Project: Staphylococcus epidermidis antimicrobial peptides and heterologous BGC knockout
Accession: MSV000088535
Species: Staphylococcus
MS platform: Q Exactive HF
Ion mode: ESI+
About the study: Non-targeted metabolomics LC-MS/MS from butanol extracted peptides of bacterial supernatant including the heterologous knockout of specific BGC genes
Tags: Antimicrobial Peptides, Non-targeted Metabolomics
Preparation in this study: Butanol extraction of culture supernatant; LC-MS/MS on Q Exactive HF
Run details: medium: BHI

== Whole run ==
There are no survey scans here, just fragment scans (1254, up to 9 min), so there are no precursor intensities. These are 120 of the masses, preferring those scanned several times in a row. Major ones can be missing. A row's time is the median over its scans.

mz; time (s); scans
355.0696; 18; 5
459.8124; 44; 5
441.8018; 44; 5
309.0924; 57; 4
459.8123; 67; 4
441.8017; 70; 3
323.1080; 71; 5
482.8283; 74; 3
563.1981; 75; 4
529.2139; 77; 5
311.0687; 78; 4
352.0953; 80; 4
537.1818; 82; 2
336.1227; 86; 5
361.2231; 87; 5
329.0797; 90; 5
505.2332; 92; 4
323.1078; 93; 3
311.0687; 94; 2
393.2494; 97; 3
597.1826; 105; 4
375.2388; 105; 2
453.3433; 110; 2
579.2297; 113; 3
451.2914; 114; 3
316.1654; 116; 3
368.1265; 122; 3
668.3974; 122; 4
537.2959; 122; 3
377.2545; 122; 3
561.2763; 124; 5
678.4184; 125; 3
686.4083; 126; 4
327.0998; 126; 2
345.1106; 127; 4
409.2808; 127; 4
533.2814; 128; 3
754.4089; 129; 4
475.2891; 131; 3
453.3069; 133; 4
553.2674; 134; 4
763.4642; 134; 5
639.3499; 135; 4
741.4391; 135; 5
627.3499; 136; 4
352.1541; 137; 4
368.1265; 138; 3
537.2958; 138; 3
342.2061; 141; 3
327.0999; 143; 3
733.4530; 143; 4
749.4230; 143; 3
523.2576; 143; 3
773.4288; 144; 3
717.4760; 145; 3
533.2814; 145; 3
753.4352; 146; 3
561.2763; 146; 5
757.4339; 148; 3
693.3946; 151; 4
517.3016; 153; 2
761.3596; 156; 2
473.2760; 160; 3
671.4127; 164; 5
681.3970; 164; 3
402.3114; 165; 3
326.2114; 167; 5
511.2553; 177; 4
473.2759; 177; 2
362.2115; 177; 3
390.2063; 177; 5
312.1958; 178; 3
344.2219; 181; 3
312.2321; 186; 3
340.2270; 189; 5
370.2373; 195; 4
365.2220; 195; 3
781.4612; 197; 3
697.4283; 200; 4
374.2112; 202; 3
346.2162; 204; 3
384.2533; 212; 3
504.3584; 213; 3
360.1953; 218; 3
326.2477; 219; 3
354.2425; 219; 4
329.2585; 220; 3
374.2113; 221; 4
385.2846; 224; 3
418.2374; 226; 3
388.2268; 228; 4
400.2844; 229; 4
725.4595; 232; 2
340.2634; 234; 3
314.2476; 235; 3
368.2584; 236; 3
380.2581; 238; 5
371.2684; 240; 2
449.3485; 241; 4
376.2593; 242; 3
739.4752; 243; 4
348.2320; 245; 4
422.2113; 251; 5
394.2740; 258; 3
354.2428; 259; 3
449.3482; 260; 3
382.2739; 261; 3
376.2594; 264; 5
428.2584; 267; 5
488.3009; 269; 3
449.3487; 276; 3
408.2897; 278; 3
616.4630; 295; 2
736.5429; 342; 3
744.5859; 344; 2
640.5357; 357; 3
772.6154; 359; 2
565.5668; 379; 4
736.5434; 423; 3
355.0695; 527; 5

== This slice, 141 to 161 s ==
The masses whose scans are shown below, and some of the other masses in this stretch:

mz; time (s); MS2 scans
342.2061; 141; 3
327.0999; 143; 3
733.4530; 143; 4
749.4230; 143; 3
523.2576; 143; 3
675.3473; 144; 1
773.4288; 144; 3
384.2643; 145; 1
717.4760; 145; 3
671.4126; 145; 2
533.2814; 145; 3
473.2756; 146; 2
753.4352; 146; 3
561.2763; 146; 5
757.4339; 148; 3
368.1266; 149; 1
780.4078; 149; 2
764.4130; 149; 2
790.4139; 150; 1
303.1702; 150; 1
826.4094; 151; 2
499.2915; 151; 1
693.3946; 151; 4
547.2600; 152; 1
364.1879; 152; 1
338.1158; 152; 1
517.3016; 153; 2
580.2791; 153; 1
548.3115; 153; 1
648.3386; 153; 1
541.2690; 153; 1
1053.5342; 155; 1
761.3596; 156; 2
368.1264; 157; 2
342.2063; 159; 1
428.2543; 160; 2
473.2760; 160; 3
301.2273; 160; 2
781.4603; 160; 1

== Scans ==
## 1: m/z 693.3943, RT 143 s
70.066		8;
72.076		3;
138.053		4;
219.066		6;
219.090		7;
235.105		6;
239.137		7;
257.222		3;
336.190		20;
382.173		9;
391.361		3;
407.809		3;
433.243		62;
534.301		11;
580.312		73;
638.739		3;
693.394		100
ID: C35H54N6NaO7+; most likely C35H54N6O7 as [M+Na]+. No structure assigned. (p = 0.97). Likely class: Polypeptides.
Assigned peaks:
- 70.066 = C4H8N+
- 138.053 = C5H9NNaO2+
- 219.090 = C13H12N2Na+
- 239.137 = C10H20N2NaO3+
- 382.173 = C16H24N5O6+
- 580.312 = C29H43N5NaO6+
- 693.394 = C35H54N6NaO7+ (precursor)
Ranked candidates for C35H54N6O7 [M+Na]+:
- CC(C)CC(NC(=O)C(Cc1ccccc1)NC(=O)C1CCCN1C(=O)C1CCCN1C(=O)C(NC(=O)C(N)C(C)C)C(C)C)C(=O)O, p=45%
- CCC(C)C(NC(=O)C(Cc1ccccc1)NC(=O)C1CCCN1C(=O)C1CCCN1C(=O)C(NC(=O)C(N)C(C)C)C(C)C)C(=O)O (in silico), p=5%
- not listed, p=50%

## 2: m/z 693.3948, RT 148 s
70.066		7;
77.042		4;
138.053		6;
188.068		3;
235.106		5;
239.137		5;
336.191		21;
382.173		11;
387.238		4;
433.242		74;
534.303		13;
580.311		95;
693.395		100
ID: C35H54N6NaO7+; most likely C35H54N6O7 as [M+Na]+. No structure assigned. (p = 0.98). Likely class: Polypeptides.
Assigned peaks:
- 70.066 = C4H8N+
- 138.053 = C5H9NNaO2+
- 235.106 = C10H16N2NaO3+
- 336.191 = C15H27N3NaO4+
- 382.173 = C16H24N5O6+
- 534.303 = C25H43N4NaO7+•
- 580.311 = C29H43N5NaO6+
- 693.395 = C35H54N6NaO7+ (precursor)
Ranked candidates for C35H54N6O7 [M+Na]+:
- CC(C)CC(NC(=O)C(Cc1ccccc1)NC(=O)C1CCCN1C(=O)C1CCCN1C(=O)C(NC(=O)C(N)C(C)C)C(C)C)C(=O)O, p=45%
- CCC(C)C(NC(=O)C(Cc1ccccc1)NC(=O)C1CCCN1C(=O)C1CCCN1C(=O)C(NC(=O)C(N)C(C)C)C(C)C)C(=O)O (in silico), p=5%
- not listed, p=50%

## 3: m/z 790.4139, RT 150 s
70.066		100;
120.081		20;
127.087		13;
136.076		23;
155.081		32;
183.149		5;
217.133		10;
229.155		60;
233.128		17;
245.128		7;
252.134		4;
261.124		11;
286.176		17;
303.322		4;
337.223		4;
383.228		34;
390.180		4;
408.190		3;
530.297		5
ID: [M+H]+ of C41H55N7O9; a weak lead is CCC(C)C(NC(=O)C1CCCN1C(=O)CNC(=O)C1CCCN1C(=O)C(Cc1ccccc1)NC(=O)C1CCCN1C(=O)C(N)Cc1ccc(O)cc1)C(=O)O or something close to it. (p = 0.70).
Assigned peaks:
- 70.066 = C4H8N+
- 120.081 = C8H10N+
- 127.087 = C6H11N2O+
- 136.076 = C8H10NO+
- 155.081 = C7H11N2O2+
- 183.149 = C10H19N2O+
- 217.133 = C11H15N5+•
- 229.155 = C11H21N2O3+
- 233.128 = C13H17N2O2+
- 245.128 = C14H17N2O2+
- 261.124 = C14H17N2O3+
- 286.176 = C13H24N3O4+
- 383.228 = C17H35O9+

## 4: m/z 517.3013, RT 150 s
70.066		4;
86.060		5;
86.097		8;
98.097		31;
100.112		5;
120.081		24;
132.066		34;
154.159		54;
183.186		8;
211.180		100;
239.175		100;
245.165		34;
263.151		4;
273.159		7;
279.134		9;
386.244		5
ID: Composition C27H41N4O6+; not identified further. Another ion of the same compound would help confirm this. (p = 0.90).
Assigned peaks:
- 86.060 = C4H8NO+
- 86.097 = C5H12N+
- 98.097 = C6H12N+
- 100.112 = C6H14N+
- 120.081 = C8H10N+
- 132.066 = C5H10NO3+
- 154.159 = C10H20N+
- 183.186 = C11H23N2+
- 211.180 = C12H23N2O+
- 239.175 = C13H23N2O2+
- 245.165 = C15H21N2O+
- 263.151 = C13H19N4O2+
- 279.134 = C14H19N2O4+
- 386.244 = C22H32N3O3+

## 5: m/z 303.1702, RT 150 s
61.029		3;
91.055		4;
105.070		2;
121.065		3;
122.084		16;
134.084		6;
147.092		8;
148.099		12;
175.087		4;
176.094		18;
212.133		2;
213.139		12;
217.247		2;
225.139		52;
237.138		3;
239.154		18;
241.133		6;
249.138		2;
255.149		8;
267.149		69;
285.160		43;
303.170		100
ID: C17H23N2O3+; most likely C17H22N2O3 as [M+H]+. No structure assigned. (p = 0.99).
Assigned peaks:
- 61.029 = C2H5O2+
- 91.055 = C7H7+
- 122.084 = C7H10N2+•
- 147.092 = C9H11N2+
- 148.099 = C9H12N2+•
- 175.087 = C10H11N2O+
- 176.094 = C10H12N2O+•
- 213.139 = C14H17N2+ (loss of C3H6O3)
- 225.139 = C15H17N2+ (loss of C2H6O3)
- 237.138 = C16H17N2+
- 239.154 = C16H19N2+ (loss of CH2O2 + H2O)
- 241.133 = C15H17N2O+ (loss of C2H6O2)
- 255.149 = C16H19N2O+ (loss of CH4O2)
- 267.149 = C17H19N2O+ (loss of 2 H2O)
- 285.160 = C17H21N2O2+ (loss of H2O)
- 303.170 = C17H23N2O3+ (precursor)

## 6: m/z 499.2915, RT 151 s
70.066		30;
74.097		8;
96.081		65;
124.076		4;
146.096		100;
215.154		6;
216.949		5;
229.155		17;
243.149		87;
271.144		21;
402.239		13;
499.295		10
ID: C27H39N4O5+; most likely C27H38N4O5 as [M+H]+. No structure assigned. (p = 0.86).
Assigned peaks:
- 70.066 = C4H8N+
- 74.097 = C4H12N+
- 96.081 = C6H10N+
- 146.096 = C10H12N+
- 215.154 = C14H19N2+
- 229.155 = C11H21N2O3+
- 243.149 = C15H19N2O+
- 271.144 = C16H19N2O2+
- 402.239 = C22H32N3O4+ (loss of C5H7NO)
- 499.295 = C27H39N4O5+ (precursor)

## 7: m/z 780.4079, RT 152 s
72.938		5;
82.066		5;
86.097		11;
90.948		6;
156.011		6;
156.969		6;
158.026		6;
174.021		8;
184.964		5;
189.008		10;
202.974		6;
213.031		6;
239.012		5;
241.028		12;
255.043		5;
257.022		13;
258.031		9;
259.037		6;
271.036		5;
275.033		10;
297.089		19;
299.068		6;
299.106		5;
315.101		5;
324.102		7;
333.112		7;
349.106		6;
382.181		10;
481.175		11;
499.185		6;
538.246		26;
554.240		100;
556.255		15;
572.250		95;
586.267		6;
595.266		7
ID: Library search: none. No confident formula. Small ions: 86.097 C5H12N+, 82.066 C5H8N+.

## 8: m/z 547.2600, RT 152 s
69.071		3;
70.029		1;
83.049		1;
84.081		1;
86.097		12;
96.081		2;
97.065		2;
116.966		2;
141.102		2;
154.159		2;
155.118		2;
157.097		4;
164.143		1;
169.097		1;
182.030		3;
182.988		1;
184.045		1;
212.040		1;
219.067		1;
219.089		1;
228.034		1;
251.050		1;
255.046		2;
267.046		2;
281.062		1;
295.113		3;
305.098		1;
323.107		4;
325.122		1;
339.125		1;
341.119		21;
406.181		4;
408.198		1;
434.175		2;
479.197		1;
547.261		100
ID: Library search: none. No confident formula. Small ions: 169.097 C8H13N2O2+, 157.097 C7H13N2O2+, 155.118 C8H15N2O+, 154.159 C10H20N+, 141.102 C7H13N2O+, 97.065 C6H9O+, 96.081 C6H10N+, 86.097 C5H12N+, 84.081 C5H10N+, 83.049 C5H7O+.

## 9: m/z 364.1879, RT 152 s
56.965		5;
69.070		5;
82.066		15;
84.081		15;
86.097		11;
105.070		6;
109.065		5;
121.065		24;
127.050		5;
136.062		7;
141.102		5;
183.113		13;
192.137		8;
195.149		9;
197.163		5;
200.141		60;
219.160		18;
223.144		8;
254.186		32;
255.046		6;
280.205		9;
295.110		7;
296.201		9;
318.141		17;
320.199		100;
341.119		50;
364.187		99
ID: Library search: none. No confident formula. Mass differences fit CO2 to 320.199. Small ions: 136.062 C5H6N5+, 121.065 C8H9O+, 109.065 C7H9O+, 105.070 C8H9+, 86.097 C5H12N+, 84.081 C5H10N+, 82.066 C5H8N+.

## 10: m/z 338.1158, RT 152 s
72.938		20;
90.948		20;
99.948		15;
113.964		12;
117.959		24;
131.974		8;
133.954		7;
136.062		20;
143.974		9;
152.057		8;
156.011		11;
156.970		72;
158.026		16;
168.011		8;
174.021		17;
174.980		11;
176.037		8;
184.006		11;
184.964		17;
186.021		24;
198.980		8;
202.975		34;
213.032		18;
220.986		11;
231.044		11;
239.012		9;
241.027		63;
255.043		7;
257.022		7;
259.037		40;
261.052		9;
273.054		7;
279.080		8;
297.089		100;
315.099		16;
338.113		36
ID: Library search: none. No confident formula. Small ions: 136.062 C5H6N5+.

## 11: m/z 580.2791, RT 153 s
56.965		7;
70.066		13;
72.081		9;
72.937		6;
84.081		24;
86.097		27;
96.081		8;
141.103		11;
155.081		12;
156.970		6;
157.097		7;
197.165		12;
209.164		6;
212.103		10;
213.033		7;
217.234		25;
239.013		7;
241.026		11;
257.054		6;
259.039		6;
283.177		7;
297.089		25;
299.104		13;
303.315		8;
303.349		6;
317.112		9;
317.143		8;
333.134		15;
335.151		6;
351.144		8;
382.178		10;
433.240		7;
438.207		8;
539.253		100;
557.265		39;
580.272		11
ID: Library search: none. No confident formula. Small ions: 155.081 C7H11N2O2+, 141.103 C7H13N2O+, 96.081 C6H10N+, 86.097 C5H12N+, 84.081 C5H10N+, 72.081 C4H10N+, 70.066 C4H8N+.

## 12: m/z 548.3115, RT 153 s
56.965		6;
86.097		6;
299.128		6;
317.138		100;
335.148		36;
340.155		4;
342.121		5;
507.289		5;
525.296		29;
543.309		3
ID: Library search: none. Ranked ion formulas (unconfirmed): C32H42N3O5+ 0.16. Small ions: 86.097 C5H12N+.

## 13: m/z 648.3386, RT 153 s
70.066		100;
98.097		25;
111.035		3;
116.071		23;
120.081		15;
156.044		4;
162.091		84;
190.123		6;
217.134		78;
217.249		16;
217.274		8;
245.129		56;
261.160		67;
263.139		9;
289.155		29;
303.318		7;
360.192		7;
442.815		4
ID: C35H46N5O7+; most likely C35H45N5O7 as [M+H]+. No structure assigned. (p = 0.78).
Assigned peaks:
- 70.066 = C4H8N+
- 98.097 = C6H12N+
- 116.071 = C5H10NO2+
- 120.081 = C8H10N+
- 156.044 = C10H6NO+
- 162.091 = C10H12NO+
- 190.123 = C12H16NO+
- 217.134 = C13H17N2O+
- 245.129 = C14H17N2O2+
- 261.160 = C15H21N2O2+
- 263.139 = C14H19N2O3+
- 289.155 = C16H21N2O3+

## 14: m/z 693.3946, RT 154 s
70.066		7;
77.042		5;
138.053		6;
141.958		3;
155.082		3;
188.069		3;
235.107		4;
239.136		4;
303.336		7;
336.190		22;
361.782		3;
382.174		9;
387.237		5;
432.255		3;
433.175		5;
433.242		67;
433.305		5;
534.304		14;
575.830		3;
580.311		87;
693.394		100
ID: C35H54N6NaO7+; most likely C35H54N6O7 as [M+Na]+. No structure assigned. (p = 0.97). Likely class: Polypeptides.
Assigned peaks:
- 70.066 = C4H8N+
- 138.053 = C5H9NNaO2+
- 235.107 = C10H16N2NaO3+
- 336.190 = C15H27N3NaO4+
- 433.175 = C23H26N2NaO5+
- 433.242 = C17H33N6O7+
- 534.304 = C25H43N4NaO7+•
- 580.311 = C29H43N5NaO6+
- 693.394 = C35H54N6NaO7+ (precursor)
Ranked candidates for C35H54N6O7 [M+Na]+:
- CC(C)CC(NC(=O)C(Cc1ccccc1)NC(=O)C1CCCN1C(=O)C1CCCN1C(=O)C(NC(=O)C(N)C(C)C)C(C)C)C(=O)O, p=45%
- CCC(C)C(NC(=O)C(Cc1ccccc1)NC(=O)C1CCCN1C(=O)C1CCCN1C(=O)C(NC(=O)C(N)C(C)C)C(C)C)C(=O)O (in silico), p=5%
- not listed, p=50%

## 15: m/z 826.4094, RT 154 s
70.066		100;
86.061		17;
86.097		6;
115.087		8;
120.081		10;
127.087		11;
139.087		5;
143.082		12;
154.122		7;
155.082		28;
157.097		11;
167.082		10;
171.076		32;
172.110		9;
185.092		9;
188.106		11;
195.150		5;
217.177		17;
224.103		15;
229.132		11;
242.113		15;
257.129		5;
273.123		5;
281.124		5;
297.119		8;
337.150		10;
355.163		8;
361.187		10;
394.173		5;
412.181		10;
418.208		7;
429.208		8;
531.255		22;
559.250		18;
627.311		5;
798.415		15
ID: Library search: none. No confident formula. Small ions: 171.076 C7H11N2O3+, 167.082 C8H11N2O2+, 155.082 C7H11N2O2+, 143.082 C6H11N2O2+, 139.087 C7H11N2O+, 127.087 C6H11N2O+, 120.081 C8H10N+, 115.087 C5H11N2O+, 86.097 C5H12N+, 86.061 C4H8NO+, 70.066 C4H8N+.

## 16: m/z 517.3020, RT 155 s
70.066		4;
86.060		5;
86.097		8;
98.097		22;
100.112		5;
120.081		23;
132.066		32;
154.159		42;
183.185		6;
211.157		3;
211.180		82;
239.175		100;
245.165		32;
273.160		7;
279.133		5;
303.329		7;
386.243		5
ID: Composition C27H41N4O6+; not identified further. Another ion of the same compound would help confirm this. (p = 0.93).
Assigned peaks:
- 86.060 = C4H8NO+
- 86.097 = C5H12N+
- 98.097 = C6H12N+
- 100.112 = C6H14N+
- 120.081 = C8H10N+
- 132.066 = C5H10NO3+
- 154.159 = C10H20N+
- 183.185 = C11H23N2+
- 211.180 = C12H23N2O+
- 239.175 = C13H23N2O2+
- 245.165 = C15H21N2O+
- 273.160 = C16H21N2O2+

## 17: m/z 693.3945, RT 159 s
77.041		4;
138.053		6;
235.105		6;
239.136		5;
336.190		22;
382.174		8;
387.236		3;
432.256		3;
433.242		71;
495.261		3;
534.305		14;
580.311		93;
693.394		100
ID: C35H54N6NaO7+; most likely C35H54N6O7 as [M+Na]+. No structure assigned. (p = 0.98). Likely class: Polypeptides.
Assigned peaks:
- 138.053 = C5H9NNaO2+
- 239.136 = C7H19N4O5+
- 336.190 = C15H27N3NaO4+
- 534.305 = C28H41N5NaO4+
- 580.311 = C29H43N5NaO6+
- 693.394 = C35H54N6NaO7+ (precursor)
Ranked candidates for C35H54N6O7 [M+Na]+:
- CC(C)CC(NC(=O)C(Cc1ccccc1)NC(=O)C1CCCN1C(=O)C1CCCN1C(=O)C(NC(=O)C(N)C(C)C)C(C)C)C(=O)O, p=45%
- CCC(C)C(NC(=O)C(Cc1ccccc1)NC(=O)C1CCCN1C(=O)C1CCCN1C(=O)C(NC(=O)C(N)C(C)C)C(C)C)C(=O)O (in silico), p=5%
- not listed, p=50%

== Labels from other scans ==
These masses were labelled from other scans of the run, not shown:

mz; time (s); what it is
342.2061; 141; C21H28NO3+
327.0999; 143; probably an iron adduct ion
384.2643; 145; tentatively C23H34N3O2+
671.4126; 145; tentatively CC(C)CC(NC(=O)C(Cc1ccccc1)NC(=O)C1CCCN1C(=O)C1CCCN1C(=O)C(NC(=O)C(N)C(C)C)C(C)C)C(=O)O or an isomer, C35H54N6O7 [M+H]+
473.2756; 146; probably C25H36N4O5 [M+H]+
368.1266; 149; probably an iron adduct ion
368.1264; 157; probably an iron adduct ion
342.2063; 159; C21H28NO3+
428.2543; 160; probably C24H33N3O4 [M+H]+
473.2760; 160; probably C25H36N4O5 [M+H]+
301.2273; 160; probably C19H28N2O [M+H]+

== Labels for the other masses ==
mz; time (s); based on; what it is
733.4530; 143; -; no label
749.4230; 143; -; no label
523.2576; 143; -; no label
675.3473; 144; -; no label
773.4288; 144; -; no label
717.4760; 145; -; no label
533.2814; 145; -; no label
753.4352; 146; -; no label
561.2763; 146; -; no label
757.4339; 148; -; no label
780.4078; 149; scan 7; no label
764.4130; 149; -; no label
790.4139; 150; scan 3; tentatively CCC(C)C(NC(=O)C1CCCN1C(=O)CNC(=O)C1CCCN1C(=O)C(Cc1ccccc1)NC(=O)C1CCCN1C(=O)C(N)Cc1ccc(O)cc1)C(=O)O or an isomer, C41H55N7O9 [M+H]+
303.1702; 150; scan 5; probably C17H22N2O3 [M+H]+
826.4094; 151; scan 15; no label
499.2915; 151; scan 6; probably C27H38N4O5 [M+H]+
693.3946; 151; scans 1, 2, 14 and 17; probably C35H54N6O7 [M+Na]+
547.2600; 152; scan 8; no label
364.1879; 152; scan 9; no label
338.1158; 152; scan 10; no label
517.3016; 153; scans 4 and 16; probably C27H41N4O6+
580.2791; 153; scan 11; no label
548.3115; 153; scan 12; no label
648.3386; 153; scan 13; probably C35H45N5O7 [M+H]+
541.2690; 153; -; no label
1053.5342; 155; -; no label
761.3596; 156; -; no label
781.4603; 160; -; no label